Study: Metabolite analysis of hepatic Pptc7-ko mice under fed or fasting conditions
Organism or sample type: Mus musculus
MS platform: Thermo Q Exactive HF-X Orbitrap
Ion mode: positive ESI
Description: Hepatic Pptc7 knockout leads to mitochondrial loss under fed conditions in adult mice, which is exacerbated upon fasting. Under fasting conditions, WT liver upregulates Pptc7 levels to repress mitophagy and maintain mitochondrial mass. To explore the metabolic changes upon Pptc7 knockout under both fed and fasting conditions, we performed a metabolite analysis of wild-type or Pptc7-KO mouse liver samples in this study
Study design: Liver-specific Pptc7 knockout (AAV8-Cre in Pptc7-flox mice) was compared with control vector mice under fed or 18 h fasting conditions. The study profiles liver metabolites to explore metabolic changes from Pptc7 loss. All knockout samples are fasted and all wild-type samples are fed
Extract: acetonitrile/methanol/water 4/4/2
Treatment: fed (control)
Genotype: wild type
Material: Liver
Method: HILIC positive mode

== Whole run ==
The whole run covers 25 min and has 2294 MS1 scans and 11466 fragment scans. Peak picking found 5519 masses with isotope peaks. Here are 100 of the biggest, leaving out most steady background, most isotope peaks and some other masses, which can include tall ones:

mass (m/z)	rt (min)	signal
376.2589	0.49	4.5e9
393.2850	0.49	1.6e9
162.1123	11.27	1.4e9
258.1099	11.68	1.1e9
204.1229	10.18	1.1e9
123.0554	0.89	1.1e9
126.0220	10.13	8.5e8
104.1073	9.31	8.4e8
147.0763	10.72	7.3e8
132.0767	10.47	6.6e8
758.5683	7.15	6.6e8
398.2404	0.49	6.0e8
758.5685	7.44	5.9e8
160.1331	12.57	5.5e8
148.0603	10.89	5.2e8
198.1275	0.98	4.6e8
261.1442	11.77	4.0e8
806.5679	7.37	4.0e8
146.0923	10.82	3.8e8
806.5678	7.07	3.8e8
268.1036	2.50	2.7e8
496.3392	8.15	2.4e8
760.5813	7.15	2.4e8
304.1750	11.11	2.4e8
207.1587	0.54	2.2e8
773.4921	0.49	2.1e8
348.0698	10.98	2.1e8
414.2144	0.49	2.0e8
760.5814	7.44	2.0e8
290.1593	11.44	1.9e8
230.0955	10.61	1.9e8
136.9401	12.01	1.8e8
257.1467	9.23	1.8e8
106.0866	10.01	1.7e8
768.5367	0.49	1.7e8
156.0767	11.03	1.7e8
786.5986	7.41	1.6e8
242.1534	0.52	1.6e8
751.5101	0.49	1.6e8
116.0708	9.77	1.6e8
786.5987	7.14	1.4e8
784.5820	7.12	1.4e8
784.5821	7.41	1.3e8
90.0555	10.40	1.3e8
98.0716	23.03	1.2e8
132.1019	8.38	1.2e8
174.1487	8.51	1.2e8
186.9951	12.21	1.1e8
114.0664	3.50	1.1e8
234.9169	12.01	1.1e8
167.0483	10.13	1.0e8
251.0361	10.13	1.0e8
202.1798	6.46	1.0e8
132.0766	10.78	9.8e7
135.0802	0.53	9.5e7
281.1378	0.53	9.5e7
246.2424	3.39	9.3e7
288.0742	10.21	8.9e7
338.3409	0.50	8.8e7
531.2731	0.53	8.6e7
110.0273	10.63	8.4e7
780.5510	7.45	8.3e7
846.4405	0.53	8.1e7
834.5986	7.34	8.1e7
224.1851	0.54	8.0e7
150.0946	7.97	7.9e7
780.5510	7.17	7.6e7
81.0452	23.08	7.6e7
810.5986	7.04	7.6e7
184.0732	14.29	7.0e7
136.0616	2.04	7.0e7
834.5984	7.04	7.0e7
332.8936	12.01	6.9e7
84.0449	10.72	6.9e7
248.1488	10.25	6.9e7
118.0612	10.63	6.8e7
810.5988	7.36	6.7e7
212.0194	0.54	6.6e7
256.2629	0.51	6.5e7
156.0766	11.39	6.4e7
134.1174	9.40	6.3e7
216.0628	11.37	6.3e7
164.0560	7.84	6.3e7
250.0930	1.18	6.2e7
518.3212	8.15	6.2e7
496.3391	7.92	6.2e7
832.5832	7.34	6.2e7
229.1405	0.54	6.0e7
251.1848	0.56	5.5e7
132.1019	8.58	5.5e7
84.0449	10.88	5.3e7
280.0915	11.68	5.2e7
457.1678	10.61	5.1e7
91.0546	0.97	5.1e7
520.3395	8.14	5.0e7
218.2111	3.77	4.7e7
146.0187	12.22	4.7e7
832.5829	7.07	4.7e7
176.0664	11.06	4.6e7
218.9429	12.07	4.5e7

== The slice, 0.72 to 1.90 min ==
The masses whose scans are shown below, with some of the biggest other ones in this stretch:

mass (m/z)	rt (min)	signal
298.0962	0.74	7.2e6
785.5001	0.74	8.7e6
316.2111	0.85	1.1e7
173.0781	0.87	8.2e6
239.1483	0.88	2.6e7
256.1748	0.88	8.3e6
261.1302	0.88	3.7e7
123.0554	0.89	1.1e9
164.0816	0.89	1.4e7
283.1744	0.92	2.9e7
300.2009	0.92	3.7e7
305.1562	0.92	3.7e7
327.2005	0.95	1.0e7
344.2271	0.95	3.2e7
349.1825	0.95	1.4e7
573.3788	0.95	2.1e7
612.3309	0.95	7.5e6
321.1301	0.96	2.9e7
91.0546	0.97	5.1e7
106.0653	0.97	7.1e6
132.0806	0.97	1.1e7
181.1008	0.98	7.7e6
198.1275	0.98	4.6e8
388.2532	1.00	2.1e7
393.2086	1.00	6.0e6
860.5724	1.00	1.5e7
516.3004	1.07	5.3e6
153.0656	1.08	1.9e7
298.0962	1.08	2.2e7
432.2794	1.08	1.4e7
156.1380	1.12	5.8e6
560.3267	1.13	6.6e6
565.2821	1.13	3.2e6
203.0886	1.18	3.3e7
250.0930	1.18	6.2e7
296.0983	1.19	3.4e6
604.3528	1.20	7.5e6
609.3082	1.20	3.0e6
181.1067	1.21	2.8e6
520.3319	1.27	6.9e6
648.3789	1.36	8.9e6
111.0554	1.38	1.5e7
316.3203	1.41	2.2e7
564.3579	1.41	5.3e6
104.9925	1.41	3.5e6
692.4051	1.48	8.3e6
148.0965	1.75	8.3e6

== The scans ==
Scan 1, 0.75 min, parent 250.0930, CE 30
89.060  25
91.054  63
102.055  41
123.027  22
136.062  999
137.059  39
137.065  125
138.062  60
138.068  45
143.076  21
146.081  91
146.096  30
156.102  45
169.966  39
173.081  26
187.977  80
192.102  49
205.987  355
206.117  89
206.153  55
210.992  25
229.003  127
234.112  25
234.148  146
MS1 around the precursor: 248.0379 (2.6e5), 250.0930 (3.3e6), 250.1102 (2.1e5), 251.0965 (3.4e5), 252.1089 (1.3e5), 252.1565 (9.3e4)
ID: The ion is C10H12N5O3+.
Fragment ions:
- 91.054 C7H7+
- 102.055 C4H8NO2+
- 136.062 C5H6N5+

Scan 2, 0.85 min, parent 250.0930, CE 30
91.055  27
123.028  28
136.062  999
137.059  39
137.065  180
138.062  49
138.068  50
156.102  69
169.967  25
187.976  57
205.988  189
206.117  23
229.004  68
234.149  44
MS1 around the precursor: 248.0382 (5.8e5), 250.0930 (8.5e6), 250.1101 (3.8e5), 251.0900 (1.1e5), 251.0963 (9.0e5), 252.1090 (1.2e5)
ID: The ion is C10H12N5O3+.
Fragment ions:
- 136.062 C5H6N5+

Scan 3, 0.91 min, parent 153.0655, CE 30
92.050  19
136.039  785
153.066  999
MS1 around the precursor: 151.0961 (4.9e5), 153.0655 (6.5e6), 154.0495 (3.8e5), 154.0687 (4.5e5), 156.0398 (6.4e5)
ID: Likely formula C7H8N2O2 ([M+H]+, ion C7H9N2O2+).
Fragment ions:
- 136.039 C7H6NO2+
- 153.066 precursor
Chance of each structure for C7H8N2O2 [M+H]+:
- N1-Methyl-4-pyridone-3-carboxamide, Cn1ccc(=O)c(C(N)=O)c1 41%
- not listed 59%

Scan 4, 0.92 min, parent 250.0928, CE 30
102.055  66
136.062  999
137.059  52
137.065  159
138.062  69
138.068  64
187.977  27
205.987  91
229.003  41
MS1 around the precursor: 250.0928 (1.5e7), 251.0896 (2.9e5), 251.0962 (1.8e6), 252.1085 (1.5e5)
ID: The ion is C10H12N5O3+.
Fragment ions:
- 102.055 C4H8NO2+
- 136.062 C5H6N5+

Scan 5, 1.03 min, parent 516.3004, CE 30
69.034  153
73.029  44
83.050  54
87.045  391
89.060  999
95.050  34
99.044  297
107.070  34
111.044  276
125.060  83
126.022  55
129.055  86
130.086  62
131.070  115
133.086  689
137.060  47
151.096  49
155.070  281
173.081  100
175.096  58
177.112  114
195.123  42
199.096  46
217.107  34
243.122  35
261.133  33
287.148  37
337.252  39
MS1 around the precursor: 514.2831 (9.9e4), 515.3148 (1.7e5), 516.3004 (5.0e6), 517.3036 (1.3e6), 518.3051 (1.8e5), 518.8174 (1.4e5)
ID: Tentative composition C22H46NO12+.
Fragment ions:
- 69.034 C4H5O+
- 73.029 C3H5O2+
- 83.050 C5H7O+
- 87.045 C4H7O2+
- 89.060 C4H9O2+
- 99.044 C5H7O2+
- 111.044 C6H7O2+
- 125.060 C7H9O2+
- 129.055 C6H9O3+
- 131.070 C6H11O3+
- 133.086 C6H13O3+
- 137.060 C8H9O2+
- 151.096 C6H15O4+
- 155.070 C8H11O3+
- 173.081 C8H13O4+
- 175.096 C8H15O4+
- 177.112 C8H17O4+
- 195.123 C8H19O5+
- 199.096 C10H15O4+
Chance of each structure for C22H42O12 [M+NH4]+:
- OCCOCCOCCOCCOC1COC2C(OCCOCCOCCOCCO)COC12 28%
- O=C(CCCCC(=O)OCCOCCOCCOCCO)OCCOCCOCCOCCO 6%
- OCCOCCOCCOCCOCCOC1COC2C(OCCOCCOCCO)COC12 (in silico) 3%
- not listed 63%

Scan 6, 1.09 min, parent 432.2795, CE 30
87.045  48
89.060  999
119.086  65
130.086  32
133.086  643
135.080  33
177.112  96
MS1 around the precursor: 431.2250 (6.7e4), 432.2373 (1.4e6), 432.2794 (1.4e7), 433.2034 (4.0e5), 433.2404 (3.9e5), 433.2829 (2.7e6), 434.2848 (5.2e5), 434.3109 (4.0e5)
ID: [M+NH4]+ of C18H38O10, probably Nonaethylene glycol, OCCOCCOCCOCCOCCOCCOCCOCCOCCO.
Fragment ions:
- 87.045 C4H7O2+
- 89.060 C4H9O2+ (*CCOCCO)
- 119.086 C9H11+
- 133.086 C6H13O3+ (*CCOCCOCCO)
- 177.112 C8H17O4+ (*CCOCCOCCOCCO)
Chance of each structure for C18H38O10 [M+NH4]+:
- Nonaethylene glycol, OCCOCCOCCOCCOCCOCCOCCOCCOCCO 86%
- not listed 14%

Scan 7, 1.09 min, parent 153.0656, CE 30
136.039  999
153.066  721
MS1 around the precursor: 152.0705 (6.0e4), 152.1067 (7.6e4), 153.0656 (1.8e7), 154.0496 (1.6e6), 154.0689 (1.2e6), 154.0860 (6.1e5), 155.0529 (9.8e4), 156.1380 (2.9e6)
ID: Likely formula C7H8N2O2 ([M+H]+, ion C7H9N2O2+).
Fragment ions:
- 136.039 C7H6NO2+
- 153.066 precursor
Chance of each structure for C7H8N2O2 [M+H]+:
- N1-Methyl-4-pyridone-3-carboxamide, Cn1ccc(=O)c(C(N)=O)c1 38%
- not listed 62%

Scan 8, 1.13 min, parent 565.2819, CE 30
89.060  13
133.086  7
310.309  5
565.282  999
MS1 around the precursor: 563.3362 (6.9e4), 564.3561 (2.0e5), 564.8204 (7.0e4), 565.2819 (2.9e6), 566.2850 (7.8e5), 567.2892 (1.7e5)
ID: Likely formula C24H46O13 ([M+Na]+, ion C24H46NaO13+). Another ion of the same compound would help confirm this.
Fragment ions:
- 89.060 C4H9O2+
- 133.086 C6H13O3+
- 565.282 precursor

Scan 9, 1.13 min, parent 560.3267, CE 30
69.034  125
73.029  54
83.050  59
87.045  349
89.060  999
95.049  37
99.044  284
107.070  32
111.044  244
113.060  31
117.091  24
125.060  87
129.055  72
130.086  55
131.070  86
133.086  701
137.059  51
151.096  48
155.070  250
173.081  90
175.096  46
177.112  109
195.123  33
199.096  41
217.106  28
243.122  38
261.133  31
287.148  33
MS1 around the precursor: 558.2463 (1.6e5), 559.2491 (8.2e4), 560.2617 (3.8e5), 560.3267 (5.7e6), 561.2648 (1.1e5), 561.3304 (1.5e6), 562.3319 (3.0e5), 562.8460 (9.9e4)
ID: Elutes with scan 8, and the two masses fit one molecule, C24H46O13, as [M+Na]+ there and [M+NH4]+ here. The ion is then C24H50NO13+.
Fragment ions:
- 69.034 C4H5O+
- 73.029 C3H5O2+
- 83.050 C5H7O+
- 87.045 C4H7O2+
- 89.060 C4H9O2+
- 99.044 C5H7O2+
- 111.044 C6H7O2+
- 125.060 C7H9O2+
- 129.055 C6H9O3+
- 131.070 C6H11O3+
- 133.086 C6H13O3+
- 137.059 C8H9O2+
- 151.096 C6H15O4+
- 155.070 C8H11O3+
- 173.081 C8H13O4+
- 175.096 C8H15O4+
- 177.112 C8H17O4+
- 199.096 C10H15O4+

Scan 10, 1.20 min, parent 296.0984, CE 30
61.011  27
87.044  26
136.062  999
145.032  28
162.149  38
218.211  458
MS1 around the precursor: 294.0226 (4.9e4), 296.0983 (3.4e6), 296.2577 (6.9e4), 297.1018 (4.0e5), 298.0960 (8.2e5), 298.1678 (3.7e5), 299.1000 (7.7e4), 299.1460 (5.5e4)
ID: Likely formula C11H13N5O5 ([M+H]+, ion C11H14N5O5+).
Fragment ions:
- 136.062 C5H6N5+
Chance of each structure for C11H13N5O5 [M+H]+:
- Nc1ncnc2c1ncn2C1OC(COC=O)C(O)C1O 36%
- not listed 64%

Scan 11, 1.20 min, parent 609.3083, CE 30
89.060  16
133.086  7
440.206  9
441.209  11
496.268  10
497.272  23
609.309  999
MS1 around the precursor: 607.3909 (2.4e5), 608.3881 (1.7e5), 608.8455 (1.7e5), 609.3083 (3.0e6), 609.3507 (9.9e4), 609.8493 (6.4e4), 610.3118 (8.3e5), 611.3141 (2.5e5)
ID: Likely formula C26H50O14 ([M+Na]+, ion C26H50NaO14+). Another ion of the same compound would help confirm this.
Fragment ions:
- 89.060 C4H9O2+
- 133.086 C6H13O3+
- 609.309 precursor

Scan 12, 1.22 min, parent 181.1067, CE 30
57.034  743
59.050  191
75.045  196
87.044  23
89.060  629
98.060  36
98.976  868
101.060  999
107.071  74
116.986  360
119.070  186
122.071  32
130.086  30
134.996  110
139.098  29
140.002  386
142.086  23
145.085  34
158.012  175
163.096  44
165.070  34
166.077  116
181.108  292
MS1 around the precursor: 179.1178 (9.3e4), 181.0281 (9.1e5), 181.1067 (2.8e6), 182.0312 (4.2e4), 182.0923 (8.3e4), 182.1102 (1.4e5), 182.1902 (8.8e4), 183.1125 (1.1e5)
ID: Likely formula C7H16O5 ([M+H]+, ion C7H17O5+).
Fragment ions:
- 57.034 C3H5O+
- 59.050 C3H7O+
- 75.045 C3H7O2+
- 89.060 C4H9O2+
- 101.060 C5H9O2+
- 107.071 C4H11O3+
- 119.070 C5H11O3+
- 163.096 C7H15O4+
- 181.108 precursor
Chance of each structure for C7H16O5 [M+H]+:
- 3-[2-(2-hydroxyethoxy)ethoxy]propane-1,2-diol, OCCOCCOCC(O)CO (in silico) 15%
- 1,3-bis(2-hydroxyethoxy)propan-2-ol, OCCOCC(O)COCCO 11%
- 2,3-bis(2-hydroxyethoxy)propan-1-ol, OCCOCC(CO)OCCO 4%
- not listed 70%

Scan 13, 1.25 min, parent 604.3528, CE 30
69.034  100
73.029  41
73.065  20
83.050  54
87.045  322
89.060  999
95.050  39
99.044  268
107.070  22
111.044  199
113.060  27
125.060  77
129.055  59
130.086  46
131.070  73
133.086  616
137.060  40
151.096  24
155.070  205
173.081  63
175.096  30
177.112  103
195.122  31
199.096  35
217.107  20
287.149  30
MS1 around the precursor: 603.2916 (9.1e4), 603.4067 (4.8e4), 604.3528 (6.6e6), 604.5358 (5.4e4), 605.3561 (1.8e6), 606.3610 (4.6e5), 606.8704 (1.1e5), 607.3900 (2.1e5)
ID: Comes out with scan 11, and the two masses fit one molecule, C26H50O14, as [M+Na]+ there and [M+NH4]+ here. That would make the ion C26H54NO14+.
Fragment ions:
- 69.034 C4H5O+
- 73.029 C3H5O2+
- 83.050 C5H7O+
- 87.045 C4H7O2+
- 89.060 C4H9O2+
- 99.044 C5H7O2+
- 111.044 C6H7O2+
- 125.060 C7H9O2+
- 129.055 C6H9O3+
- 131.070 C6H11O3+
- 133.086 C6H13O3+
- 155.070 C8H11O3+
- 173.081 C8H13O4+
- 177.112 C8H17O4+

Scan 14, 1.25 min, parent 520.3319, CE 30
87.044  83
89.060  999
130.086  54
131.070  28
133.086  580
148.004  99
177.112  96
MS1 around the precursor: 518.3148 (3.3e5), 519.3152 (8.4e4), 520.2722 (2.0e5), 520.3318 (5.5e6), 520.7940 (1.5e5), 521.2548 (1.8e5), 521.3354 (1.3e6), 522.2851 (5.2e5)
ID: The ion is C22H50NO12+.
Fragment ions:
- 87.044 C4H7O2+
- 89.060 C4H9O2+
- 133.086 C6H13O3+
- 177.112 C8H17O4+

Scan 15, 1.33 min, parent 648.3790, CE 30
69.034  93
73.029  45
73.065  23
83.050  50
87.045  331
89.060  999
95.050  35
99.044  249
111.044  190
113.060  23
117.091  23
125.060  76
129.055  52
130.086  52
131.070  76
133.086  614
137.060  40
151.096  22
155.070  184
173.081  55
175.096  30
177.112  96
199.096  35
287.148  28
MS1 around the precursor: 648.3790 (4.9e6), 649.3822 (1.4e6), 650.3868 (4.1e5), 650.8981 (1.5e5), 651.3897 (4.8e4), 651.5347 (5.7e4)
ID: Likely formula C28H54O15 ([M+NH4]+, ion C28H58NO15+).
Fragment ions:
- 69.034 C4H5O+
- 73.029 C3H5O2+
- 83.050 C5H7O+
- 87.045 C4H7O2+
- 89.060 C4H9O2+
- 99.044 C5H7O2+
- 111.044 C6H7O2+
- 125.060 C7H9O2+
- 129.055 C6H9O3+
- 131.070 C6H11O3+
- 133.086 C6H13O3+
- 137.060 C8H9O2+
- 155.070 C8H11O3+
- 173.081 C8H13O4+
- 177.112 C8H17O4+
Chance of each structure for C28H54O15 [M+NH4]+:
- OCCOCCOCCOCCOCCOCCOC1COC2C(OCCOCCOCCOCCOCCO)COC12 (in silico) 14%
- not listed 86%

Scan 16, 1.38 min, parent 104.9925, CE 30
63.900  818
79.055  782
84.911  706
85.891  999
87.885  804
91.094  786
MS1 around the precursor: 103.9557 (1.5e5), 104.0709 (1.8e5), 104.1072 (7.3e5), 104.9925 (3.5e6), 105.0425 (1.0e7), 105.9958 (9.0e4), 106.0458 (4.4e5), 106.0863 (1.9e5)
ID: Likely inorganic or metal-containing ion. The spectrum may be mixed.

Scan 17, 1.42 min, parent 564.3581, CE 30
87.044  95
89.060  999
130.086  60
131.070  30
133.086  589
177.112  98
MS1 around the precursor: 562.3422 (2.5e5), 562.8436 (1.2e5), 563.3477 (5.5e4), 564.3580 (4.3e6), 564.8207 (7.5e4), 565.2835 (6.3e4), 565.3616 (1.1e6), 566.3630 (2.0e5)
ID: The ion is C24H54NO13+.
Fragment ions:
- 87.044 C4H7O2+
- 89.060 C4H9O2+
- 133.086 C6H13O3+
- 177.112 C8H17O4+

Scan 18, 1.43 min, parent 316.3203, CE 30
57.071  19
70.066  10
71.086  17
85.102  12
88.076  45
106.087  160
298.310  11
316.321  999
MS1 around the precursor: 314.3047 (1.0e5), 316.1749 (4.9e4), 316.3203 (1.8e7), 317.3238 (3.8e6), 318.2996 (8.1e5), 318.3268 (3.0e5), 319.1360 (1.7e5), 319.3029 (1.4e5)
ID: The ion is C19H42NO2+.
Fragment ions:
- 57.071 C4H9+
- 71.086 C5H11+
- 85.102 C6H13+
- 298.310 C19H40NO+
- 316.321 precursor

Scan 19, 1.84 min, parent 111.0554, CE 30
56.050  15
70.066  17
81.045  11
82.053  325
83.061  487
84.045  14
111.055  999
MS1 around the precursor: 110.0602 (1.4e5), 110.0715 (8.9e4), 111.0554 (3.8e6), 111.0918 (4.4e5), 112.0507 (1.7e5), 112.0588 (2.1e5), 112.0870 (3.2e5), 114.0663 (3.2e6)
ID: [M+H]+ of C5H6N2O; best candidate, uncertain: Imidazole-4-acetaldehyde, O=CCc1c[nH]cn1. Likely class: Azoles.
Fragment ions:
- 83.061 C4H7N2+
- 111.055 precursor
Chance of each structure for C5H6N2O [M+H]+:
- Imidazole-4-acetaldehyde, O=CCc1c[nH]cn1 59%
- not listed 41%

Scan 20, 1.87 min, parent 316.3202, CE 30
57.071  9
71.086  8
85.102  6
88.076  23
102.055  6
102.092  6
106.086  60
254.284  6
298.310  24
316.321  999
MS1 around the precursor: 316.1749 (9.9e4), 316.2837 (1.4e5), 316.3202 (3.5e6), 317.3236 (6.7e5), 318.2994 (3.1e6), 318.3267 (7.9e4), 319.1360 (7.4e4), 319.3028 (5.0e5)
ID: [M+H]+ of C19H41NO2; a weak lead is 2-[2-hydroxyethyl(pentadecyl)amino]ethanol, CCCCCCCCCCCCCCCN(CCO)CCO or something close to it.
Fragment ions:
- 57.071 C4H9+
- 71.086 C5H11+
- 85.102 C6H13+
- 88.076 C4H10NO+
- 102.092 C5H12NO+
- 106.086 C4H12NO2+
- 254.284 C17H36N+
- 298.310 C19H40NO+
- 316.321 precursor

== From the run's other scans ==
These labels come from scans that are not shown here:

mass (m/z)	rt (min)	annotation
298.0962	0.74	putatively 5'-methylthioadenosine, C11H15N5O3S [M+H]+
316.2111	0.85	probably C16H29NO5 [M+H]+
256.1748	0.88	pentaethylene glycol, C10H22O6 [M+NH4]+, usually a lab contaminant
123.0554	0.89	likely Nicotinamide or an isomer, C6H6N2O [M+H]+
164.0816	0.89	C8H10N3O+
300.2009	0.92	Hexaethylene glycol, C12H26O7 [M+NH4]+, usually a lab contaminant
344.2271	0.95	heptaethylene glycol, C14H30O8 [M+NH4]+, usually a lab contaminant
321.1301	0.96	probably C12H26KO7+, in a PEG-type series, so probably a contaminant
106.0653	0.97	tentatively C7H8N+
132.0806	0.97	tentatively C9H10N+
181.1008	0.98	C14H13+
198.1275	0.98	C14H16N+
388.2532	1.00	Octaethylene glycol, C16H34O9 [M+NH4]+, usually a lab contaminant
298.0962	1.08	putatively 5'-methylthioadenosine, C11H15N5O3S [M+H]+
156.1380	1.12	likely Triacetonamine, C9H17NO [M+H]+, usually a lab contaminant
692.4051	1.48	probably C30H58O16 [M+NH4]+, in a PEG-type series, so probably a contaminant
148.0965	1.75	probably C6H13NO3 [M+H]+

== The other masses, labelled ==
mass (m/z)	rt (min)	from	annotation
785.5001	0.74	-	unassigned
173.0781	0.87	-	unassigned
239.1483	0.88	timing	probably [M+H]+ of the molecule that gives 256.1748 (pentaethylene glycol), usually a lab contaminant
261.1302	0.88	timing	probably [M+Na]+ of the molecule that gives 256.1748 (pentaethylene glycol), usually a lab contaminant
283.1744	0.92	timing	probably [M+H]+ of the molecule that gives 300.2009 (Hexaethylene glycol), usually a lab contaminant
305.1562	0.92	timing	probably [M+Na]+ of the molecule that gives 300.2009 (Hexaethylene glycol), usually a lab contaminant
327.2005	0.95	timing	probably [M+H]+ of the molecule that gives 344.2271 (heptaethylene glycol), usually a lab contaminant
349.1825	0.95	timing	probably [M+Na]+ of the molecule that gives 344.2271 (heptaethylene glycol), usually a lab contaminant
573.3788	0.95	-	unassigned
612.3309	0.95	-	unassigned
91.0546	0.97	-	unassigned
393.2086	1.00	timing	probably [M+Na]+ of the molecule that gives 388.2532 (Octaethylene glycol), usually a lab contaminant
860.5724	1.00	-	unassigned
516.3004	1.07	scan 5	tentatively C22H46NO12+, in a PEG-type series, so probably a contaminant
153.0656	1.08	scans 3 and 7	probably C7H8N2O2 [M+H]+
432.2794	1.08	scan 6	likely Nonaethylene glycol, C18H38O10 [M+NH4]+, usually a lab contaminant
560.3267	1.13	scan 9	probably C24H46O13 [M+NH4]+, in a PEG-type series, so probably a contaminant
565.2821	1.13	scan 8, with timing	probably [M+Na]+ of the molecule that gives 560.3267 (C24H46O13), in a PEG-type series, so probably a contaminant
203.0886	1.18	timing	probably [M+Na]+ of the molecule that gives 181.1067 (C7H16O5)
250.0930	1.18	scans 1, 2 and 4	C10H12N5O3+
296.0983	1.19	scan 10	probably C11H13N5O5 [M+H]+
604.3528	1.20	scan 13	probably C26H50O14 [M+NH4]+, in a PEG-type series, so probably a contaminant
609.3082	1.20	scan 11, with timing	probably [M+Na]+ of the molecule that gives 604.3528 (C26H50O14), in a PEG-type series, so probably a contaminant
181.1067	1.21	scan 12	probably C7H16O5 [M+H]+
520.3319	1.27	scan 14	C22H50NO12+, in a PEG-type series, so probably a contaminant
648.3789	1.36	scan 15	probably C28H54O15 [M+NH4]+, in a PEG-type series, so probably a contaminant
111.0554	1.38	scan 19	tentatively Imidazole-4-acetaldehyde, C5H6N2O [M+H]+
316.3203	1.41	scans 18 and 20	tentatively 2-[2-hydroxyethyl(pentadecyl)amino]ethanol or an isomer, C19H41NO2 [M+H]+, usually a lab contaminant
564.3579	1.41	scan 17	C24H54NO13+, in a PEG-type series, so probably a contaminant
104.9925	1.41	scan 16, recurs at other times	probably an inorganic or metal-containing ion (perhaps background, or a peak's tail)

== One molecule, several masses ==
- At 0.88 min, 3 masses probably come from one molecule, pentaethylene glycol (C10H22O6), usually a lab contaminant: 256.1748 [M+NH4]+, 239.1483 [M+H]+ and 261.1302 [M+Na]+.
- At 0.92 min, 3 masses probably come from one molecule, Hexaethylene glycol (C12H26O7), usually a lab contaminant: 300.2009 [M+NH4]+, 283.1744 [M+H]+ and 305.1562 [M+Na]+.
- At 0.95 min, 3 masses probably come from one molecule, heptaethylene glycol (C14H30O8), usually a lab contaminant: 344.2271 [M+NH4]+, 327.2005 [M+H]+ and 349.1825 [M+Na]+.
- At 1.00 min, 2 masses probably come from one molecule, Octaethylene glycol (C16H34O9), usually a lab contaminant: 388.2532 [M+NH4]+ and 393.2086 [M+Na]+.
- At 1.13 min, 2 masses probably come from one molecule, C24H46O13, in a PEG-type series, so probably a contaminant: 560.3267 [M+NH4]+ and 565.2821 [M+Na]+.
- At 1.20 min, 2 masses probably come from one molecule, C26H50O14, in a PEG-type series, so probably a contaminant: 604.3528 [M+NH4]+ and 609.3082 [M+Na]+.
- At 1.21 min, 2 masses probably come from one molecule, C7H16O5: 181.1067 [M+H]+ and 203.0886 [M+Na]+.